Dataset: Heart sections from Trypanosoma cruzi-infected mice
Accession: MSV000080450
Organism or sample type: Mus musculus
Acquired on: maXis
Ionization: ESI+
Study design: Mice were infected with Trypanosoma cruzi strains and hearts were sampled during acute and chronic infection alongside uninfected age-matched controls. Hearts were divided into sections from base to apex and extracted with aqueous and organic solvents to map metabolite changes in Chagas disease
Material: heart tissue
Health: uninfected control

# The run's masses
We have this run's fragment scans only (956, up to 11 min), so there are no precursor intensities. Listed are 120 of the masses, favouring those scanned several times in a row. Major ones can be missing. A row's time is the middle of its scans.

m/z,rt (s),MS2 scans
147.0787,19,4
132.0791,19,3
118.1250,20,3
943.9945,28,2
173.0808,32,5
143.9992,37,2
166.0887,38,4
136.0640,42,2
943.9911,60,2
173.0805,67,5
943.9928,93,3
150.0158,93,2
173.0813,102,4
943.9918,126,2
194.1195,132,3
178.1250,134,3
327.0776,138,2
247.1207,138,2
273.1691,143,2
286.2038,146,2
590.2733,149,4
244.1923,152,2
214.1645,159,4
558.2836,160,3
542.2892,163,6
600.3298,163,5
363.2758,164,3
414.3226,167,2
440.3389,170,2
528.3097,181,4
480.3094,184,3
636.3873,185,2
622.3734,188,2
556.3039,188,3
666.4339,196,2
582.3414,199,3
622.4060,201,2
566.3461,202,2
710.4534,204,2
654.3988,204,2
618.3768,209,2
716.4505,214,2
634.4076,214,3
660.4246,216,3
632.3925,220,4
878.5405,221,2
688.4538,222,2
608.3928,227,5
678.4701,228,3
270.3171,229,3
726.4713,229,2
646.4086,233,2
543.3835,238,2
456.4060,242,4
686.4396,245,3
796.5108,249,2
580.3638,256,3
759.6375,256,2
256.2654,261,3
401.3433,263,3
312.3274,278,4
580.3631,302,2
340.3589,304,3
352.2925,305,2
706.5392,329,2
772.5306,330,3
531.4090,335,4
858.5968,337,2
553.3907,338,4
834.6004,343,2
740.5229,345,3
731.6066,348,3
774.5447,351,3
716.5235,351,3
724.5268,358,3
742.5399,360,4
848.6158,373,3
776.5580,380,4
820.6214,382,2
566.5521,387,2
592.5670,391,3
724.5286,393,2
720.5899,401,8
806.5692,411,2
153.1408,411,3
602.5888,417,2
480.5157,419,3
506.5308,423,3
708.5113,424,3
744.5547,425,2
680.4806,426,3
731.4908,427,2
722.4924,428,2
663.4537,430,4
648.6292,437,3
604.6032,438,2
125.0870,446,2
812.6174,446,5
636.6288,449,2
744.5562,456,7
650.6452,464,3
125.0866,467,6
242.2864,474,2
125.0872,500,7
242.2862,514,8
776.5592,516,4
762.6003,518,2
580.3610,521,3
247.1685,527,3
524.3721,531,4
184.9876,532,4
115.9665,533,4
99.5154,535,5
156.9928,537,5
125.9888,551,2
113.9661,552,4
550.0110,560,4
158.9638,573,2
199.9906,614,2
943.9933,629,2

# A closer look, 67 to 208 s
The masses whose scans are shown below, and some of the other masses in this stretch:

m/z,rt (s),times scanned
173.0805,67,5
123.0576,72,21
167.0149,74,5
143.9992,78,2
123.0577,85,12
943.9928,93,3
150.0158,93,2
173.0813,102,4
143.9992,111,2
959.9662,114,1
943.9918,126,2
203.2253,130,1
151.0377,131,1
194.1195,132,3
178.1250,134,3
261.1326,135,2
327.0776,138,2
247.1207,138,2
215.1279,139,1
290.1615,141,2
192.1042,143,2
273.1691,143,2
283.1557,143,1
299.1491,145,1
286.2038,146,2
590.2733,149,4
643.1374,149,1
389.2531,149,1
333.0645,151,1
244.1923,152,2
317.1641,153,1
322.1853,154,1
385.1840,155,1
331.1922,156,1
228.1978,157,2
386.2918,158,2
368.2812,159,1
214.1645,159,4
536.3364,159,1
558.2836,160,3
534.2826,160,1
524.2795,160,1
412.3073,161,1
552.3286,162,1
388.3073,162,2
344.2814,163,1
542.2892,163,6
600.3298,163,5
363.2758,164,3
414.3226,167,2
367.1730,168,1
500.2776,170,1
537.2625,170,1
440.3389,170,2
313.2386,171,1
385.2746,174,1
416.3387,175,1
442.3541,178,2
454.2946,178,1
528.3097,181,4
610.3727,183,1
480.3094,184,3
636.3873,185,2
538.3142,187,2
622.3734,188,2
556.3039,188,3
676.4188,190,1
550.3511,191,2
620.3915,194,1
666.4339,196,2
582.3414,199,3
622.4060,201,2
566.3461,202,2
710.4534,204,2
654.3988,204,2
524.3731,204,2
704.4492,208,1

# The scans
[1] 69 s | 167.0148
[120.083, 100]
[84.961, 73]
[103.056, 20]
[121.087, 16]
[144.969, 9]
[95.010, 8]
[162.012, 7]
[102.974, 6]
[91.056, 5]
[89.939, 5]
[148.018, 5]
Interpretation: Reads as inorganic or metal-containing ion. A better scan would help confirm this.

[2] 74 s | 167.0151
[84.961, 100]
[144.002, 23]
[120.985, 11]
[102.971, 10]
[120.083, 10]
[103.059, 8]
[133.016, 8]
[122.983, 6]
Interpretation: Reads as inorganic or metal-containing ion.

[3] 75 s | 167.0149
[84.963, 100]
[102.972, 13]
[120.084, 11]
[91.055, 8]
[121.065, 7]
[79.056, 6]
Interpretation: Reads as inorganic or metal-containing ion. A better scan would help confirm this.

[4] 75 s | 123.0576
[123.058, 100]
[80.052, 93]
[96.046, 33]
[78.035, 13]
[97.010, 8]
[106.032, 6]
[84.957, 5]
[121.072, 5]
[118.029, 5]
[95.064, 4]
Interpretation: Mass differences fit HCN to 96.046, HNCO to 80.052, CH3NO to 78.035.

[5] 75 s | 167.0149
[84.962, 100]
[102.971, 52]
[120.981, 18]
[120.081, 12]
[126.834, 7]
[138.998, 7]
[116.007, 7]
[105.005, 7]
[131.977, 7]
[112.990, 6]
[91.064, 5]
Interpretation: Reads as inorganic or metal-containing ion.

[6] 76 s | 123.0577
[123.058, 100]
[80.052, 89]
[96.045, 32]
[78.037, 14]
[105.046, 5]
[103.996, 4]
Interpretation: Mass differences fit HNCO to 80.052, CH3NO to 78.037.

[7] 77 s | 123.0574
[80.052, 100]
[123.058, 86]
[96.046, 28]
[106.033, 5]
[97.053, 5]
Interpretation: Mass differences fit HCN to 96.046, HNCO to 80.052.

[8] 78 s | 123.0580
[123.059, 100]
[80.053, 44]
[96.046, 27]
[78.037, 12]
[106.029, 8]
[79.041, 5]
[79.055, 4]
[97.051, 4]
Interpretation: Mass differences fit HCN to 96.046, HNCO to 80.053, CH3NO to 78.037. Small ions: 79.055 C6H7+.

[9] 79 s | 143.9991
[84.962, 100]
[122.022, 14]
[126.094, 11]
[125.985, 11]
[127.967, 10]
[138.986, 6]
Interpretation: Reads as inorganic or metal-containing ion. A better scan would help confirm this.

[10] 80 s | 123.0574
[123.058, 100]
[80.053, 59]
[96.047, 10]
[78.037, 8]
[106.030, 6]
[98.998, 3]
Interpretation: Mass differences fit HCN to 96.047, CH3NO to 78.037.

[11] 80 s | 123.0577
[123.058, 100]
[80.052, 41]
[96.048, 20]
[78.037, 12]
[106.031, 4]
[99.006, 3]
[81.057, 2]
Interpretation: Mass differences fit HCN to 96.048, HNCO to 80.052, CH3NO to 78.037.

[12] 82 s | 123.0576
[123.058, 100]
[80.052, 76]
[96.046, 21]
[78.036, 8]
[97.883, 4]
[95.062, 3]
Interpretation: Mass differences fit HCN to 96.046, HNCO to 80.052, CH3NO to 78.036. Small ions: 96.046 C5H6NO+.

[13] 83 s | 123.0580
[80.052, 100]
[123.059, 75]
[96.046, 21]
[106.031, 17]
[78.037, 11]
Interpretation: Mass differences fit NH3 to 106.031, HCN to 96.046, HNCO to 80.052, CH3NO to 78.037.

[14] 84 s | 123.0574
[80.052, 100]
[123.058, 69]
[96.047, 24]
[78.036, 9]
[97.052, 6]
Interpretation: Mass differences fit HCN to 96.047, HNCO to 80.052.

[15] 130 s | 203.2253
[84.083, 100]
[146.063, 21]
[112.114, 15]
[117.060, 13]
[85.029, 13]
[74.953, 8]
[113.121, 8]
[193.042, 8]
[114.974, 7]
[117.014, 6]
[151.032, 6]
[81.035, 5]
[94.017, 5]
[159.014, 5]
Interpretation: Tentative composition C10H27N4+. A better scan would help confirm this. Much of the strong signal is not assigned to this ion.

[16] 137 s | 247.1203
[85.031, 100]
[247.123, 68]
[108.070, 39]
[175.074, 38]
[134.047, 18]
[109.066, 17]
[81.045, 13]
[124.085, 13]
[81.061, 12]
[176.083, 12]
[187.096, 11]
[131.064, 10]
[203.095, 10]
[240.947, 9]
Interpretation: Small ions: 109.066 C7H9O+, 81.045 C4H5N2+.

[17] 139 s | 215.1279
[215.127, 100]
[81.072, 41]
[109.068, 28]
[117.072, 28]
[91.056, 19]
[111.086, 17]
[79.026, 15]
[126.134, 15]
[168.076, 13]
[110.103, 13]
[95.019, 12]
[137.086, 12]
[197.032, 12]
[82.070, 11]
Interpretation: Tentative composition C11H19O4+. The call may need more than this one scan. Much of the strong signal is not assigned to this ion.

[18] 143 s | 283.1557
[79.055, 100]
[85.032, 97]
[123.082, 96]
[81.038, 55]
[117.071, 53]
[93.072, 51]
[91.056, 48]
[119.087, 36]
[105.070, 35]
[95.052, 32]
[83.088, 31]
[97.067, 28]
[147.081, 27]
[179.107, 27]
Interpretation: Tentative composition C15H23O5+. Much of the strong signal is not assigned to this ion.

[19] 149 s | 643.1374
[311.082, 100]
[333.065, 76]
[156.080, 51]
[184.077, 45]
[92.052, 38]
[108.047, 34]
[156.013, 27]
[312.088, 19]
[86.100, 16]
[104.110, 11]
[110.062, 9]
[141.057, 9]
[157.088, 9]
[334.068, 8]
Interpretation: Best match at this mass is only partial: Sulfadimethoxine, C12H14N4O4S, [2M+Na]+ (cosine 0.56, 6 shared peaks).

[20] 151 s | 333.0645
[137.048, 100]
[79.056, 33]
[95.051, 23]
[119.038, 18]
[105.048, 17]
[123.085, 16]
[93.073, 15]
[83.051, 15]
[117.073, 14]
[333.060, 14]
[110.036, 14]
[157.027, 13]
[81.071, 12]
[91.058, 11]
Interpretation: [M+Na]+ of C12H14N4O4S; a weak lead is Sulfadimethoxine, COc1cc(NS(=O)(=O)c2ccc(N)cc2)nc(OC)n1 or something close to it. Another ion of the same compound would help confirm this.
Annotated peaks:
333.060: C12H14N4NaO4S+ (precursor)
110.036: C4H4N3O+
105.048: C3H9N2S+
91.058: C4H11S+
81.071: C6H9+
79.056: C6H7+

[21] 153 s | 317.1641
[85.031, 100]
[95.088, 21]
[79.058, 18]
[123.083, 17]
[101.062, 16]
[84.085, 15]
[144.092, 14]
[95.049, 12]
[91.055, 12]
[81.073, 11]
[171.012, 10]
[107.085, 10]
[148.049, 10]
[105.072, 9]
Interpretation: Small ions: 91.055 C7H7+.

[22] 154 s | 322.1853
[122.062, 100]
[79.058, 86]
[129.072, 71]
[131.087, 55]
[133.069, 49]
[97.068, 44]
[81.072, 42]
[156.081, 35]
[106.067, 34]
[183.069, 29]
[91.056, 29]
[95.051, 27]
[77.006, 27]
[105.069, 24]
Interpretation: Unknown.

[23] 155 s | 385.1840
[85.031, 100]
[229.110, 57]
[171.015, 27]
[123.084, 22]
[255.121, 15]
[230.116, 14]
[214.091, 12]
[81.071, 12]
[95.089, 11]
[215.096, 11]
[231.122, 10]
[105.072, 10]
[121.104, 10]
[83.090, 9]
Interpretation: Tentative composition C17H30NaO8+. Another ion of the same compound would help confirm this. Much of the strong signal is not assigned to this ion.

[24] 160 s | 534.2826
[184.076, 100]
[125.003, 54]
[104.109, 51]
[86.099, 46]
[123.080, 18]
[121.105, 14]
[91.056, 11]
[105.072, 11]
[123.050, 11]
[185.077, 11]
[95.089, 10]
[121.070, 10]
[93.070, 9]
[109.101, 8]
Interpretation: Small ions: 109.101 C8H13+, 93.070 C7H9+.

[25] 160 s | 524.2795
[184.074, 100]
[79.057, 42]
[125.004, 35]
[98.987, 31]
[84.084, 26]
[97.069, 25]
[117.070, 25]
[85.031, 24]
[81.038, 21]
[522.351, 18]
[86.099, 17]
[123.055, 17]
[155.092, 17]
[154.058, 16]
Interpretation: Small ions: 117.070 C9H9+.

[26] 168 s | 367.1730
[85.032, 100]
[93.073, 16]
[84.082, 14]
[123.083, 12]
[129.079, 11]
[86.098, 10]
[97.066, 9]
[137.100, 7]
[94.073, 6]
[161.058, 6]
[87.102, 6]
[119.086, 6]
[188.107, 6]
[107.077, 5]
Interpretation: Small ions: 119.086 C9H11+, 97.066 C6H9O+, 86.098 C5H12N+.

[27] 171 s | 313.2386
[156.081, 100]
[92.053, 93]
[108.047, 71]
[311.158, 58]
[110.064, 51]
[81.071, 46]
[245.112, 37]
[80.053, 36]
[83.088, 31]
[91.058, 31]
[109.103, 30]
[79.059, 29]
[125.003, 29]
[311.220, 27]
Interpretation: Tentative composition C18H33O4+. Another ion of the same compound would help confirm this. Much of the strong signal is not assigned to this ion.

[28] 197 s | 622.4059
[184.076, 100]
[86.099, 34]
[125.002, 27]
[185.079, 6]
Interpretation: Ion C31H61NO9P+, likely [M]+ of C31H61NO9P; structure open. Class: Glycerophospholipids.

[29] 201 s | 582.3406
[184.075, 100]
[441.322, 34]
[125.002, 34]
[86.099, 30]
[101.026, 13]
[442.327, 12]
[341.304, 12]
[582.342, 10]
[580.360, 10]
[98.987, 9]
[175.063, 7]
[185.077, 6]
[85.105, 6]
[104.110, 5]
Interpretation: Composition C27H53NO10P+; not identified further. Class: Glycerophospholipids.
Annotated peaks:
582.342: C27H53NO10P+ (precursor)
441.322: C25H45O6+
341.304: C21H41O3+

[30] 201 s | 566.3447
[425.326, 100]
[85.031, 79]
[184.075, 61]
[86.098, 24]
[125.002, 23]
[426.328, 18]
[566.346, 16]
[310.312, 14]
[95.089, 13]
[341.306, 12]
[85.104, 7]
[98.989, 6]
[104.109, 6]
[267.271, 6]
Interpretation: Composition C27H53NO9P+; not identified further. Class: Glycerophospholipids.
Annotated peaks:
425.326: C25H45O5+
341.306: C21H41O3+
310.312: C20H40NO+

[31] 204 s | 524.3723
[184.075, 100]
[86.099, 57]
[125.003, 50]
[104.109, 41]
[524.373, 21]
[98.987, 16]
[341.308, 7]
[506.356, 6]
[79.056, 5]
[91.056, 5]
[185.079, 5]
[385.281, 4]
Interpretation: Composition C26H55NO7P+; not identified further.
Annotated peaks:
524.373: C26H55NO7P+ (precursor)
79.056: C6H7+

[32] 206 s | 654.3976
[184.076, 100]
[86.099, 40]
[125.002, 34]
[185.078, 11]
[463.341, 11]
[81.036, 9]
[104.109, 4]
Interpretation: Composition C31H61NO11P+; not identified further. Another ion of the same compound would help confirm this.
Annotated peaks:
463.341: C28H47O5+

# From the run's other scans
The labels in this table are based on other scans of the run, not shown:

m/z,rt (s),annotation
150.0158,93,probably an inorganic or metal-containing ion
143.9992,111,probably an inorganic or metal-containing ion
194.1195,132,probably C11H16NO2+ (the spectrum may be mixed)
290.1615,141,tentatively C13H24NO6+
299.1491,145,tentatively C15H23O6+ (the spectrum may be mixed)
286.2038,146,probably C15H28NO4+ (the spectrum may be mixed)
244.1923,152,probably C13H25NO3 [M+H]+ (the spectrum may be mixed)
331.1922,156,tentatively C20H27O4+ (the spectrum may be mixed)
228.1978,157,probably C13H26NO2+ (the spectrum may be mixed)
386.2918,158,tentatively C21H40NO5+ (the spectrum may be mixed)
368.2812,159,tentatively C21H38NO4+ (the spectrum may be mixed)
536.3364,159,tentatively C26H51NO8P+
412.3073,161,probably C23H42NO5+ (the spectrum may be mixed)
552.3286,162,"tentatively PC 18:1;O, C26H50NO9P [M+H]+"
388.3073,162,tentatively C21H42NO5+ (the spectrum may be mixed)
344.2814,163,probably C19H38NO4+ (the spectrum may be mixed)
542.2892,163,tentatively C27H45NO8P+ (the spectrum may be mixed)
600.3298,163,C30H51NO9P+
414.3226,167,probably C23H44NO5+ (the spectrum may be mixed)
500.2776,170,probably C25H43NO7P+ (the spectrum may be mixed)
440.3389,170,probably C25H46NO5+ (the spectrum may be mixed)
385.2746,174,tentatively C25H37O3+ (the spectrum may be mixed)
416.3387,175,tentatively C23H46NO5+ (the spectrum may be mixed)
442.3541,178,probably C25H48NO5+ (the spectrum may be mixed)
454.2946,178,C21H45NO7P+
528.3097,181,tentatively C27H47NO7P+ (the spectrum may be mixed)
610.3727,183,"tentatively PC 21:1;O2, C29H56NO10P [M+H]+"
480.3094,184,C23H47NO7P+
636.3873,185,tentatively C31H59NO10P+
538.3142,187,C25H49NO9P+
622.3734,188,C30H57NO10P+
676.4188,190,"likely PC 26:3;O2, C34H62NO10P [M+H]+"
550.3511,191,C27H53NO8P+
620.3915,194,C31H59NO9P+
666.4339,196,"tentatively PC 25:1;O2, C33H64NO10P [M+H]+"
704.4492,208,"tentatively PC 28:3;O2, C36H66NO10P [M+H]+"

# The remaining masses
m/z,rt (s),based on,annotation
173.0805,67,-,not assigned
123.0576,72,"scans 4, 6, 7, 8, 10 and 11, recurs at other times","not assigned (perhaps background, or a peak's tail)"
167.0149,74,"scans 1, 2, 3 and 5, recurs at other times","probably an inorganic or metal-containing ion (perhaps background, or a peak's tail)"
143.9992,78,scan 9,probably an inorganic or metal-containing ion
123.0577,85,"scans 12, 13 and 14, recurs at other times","not assigned (perhaps background, or a peak's tail)"
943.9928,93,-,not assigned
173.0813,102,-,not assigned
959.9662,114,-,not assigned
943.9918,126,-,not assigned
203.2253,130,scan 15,tentatively C10H27N4+ (the spectrum may be mixed)
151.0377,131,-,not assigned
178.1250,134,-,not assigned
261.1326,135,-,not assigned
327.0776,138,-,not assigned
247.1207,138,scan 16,not assigned
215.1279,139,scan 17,tentatively C11H19O4+ (the spectrum may be mixed)
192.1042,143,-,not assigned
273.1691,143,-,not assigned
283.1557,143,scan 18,tentatively C15H23O5+ (the spectrum may be mixed)
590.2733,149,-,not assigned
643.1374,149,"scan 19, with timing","probably [2M+Na]+ of the molecule that gives 333.0645 (tentatively Sulfadimethoxine or an isomer), often an added standard"
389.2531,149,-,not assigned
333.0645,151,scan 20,"tentatively Sulfadimethoxine or an isomer, C12H14N4O4S [M+Na]+, often an added standard"
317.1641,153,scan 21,not assigned
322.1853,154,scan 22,not assigned
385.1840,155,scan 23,tentatively C17H30NaO8+ (the spectrum may be mixed)
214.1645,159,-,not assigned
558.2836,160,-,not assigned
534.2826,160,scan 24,not assigned
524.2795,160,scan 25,not assigned
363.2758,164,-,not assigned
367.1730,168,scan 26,not assigned
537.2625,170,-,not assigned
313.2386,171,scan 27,tentatively C18H33O4+ (the spectrum may be mixed)
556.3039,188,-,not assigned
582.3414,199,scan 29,C27H53NO10P+
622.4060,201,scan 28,probably C31H61NO9P [M]+
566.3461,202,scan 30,C27H53NO9P+
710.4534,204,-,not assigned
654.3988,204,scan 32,probably C31H61NO11P+
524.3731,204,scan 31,C26H55NO7P+

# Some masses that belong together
- At 151 s, 2 masses probably come from one molecule, tentatively Sulfadimethoxine or an isomer (C12H14N4O4S), often an added standard: 333.0645 [M+Na]+ and 643.1374 [2M+Na]+.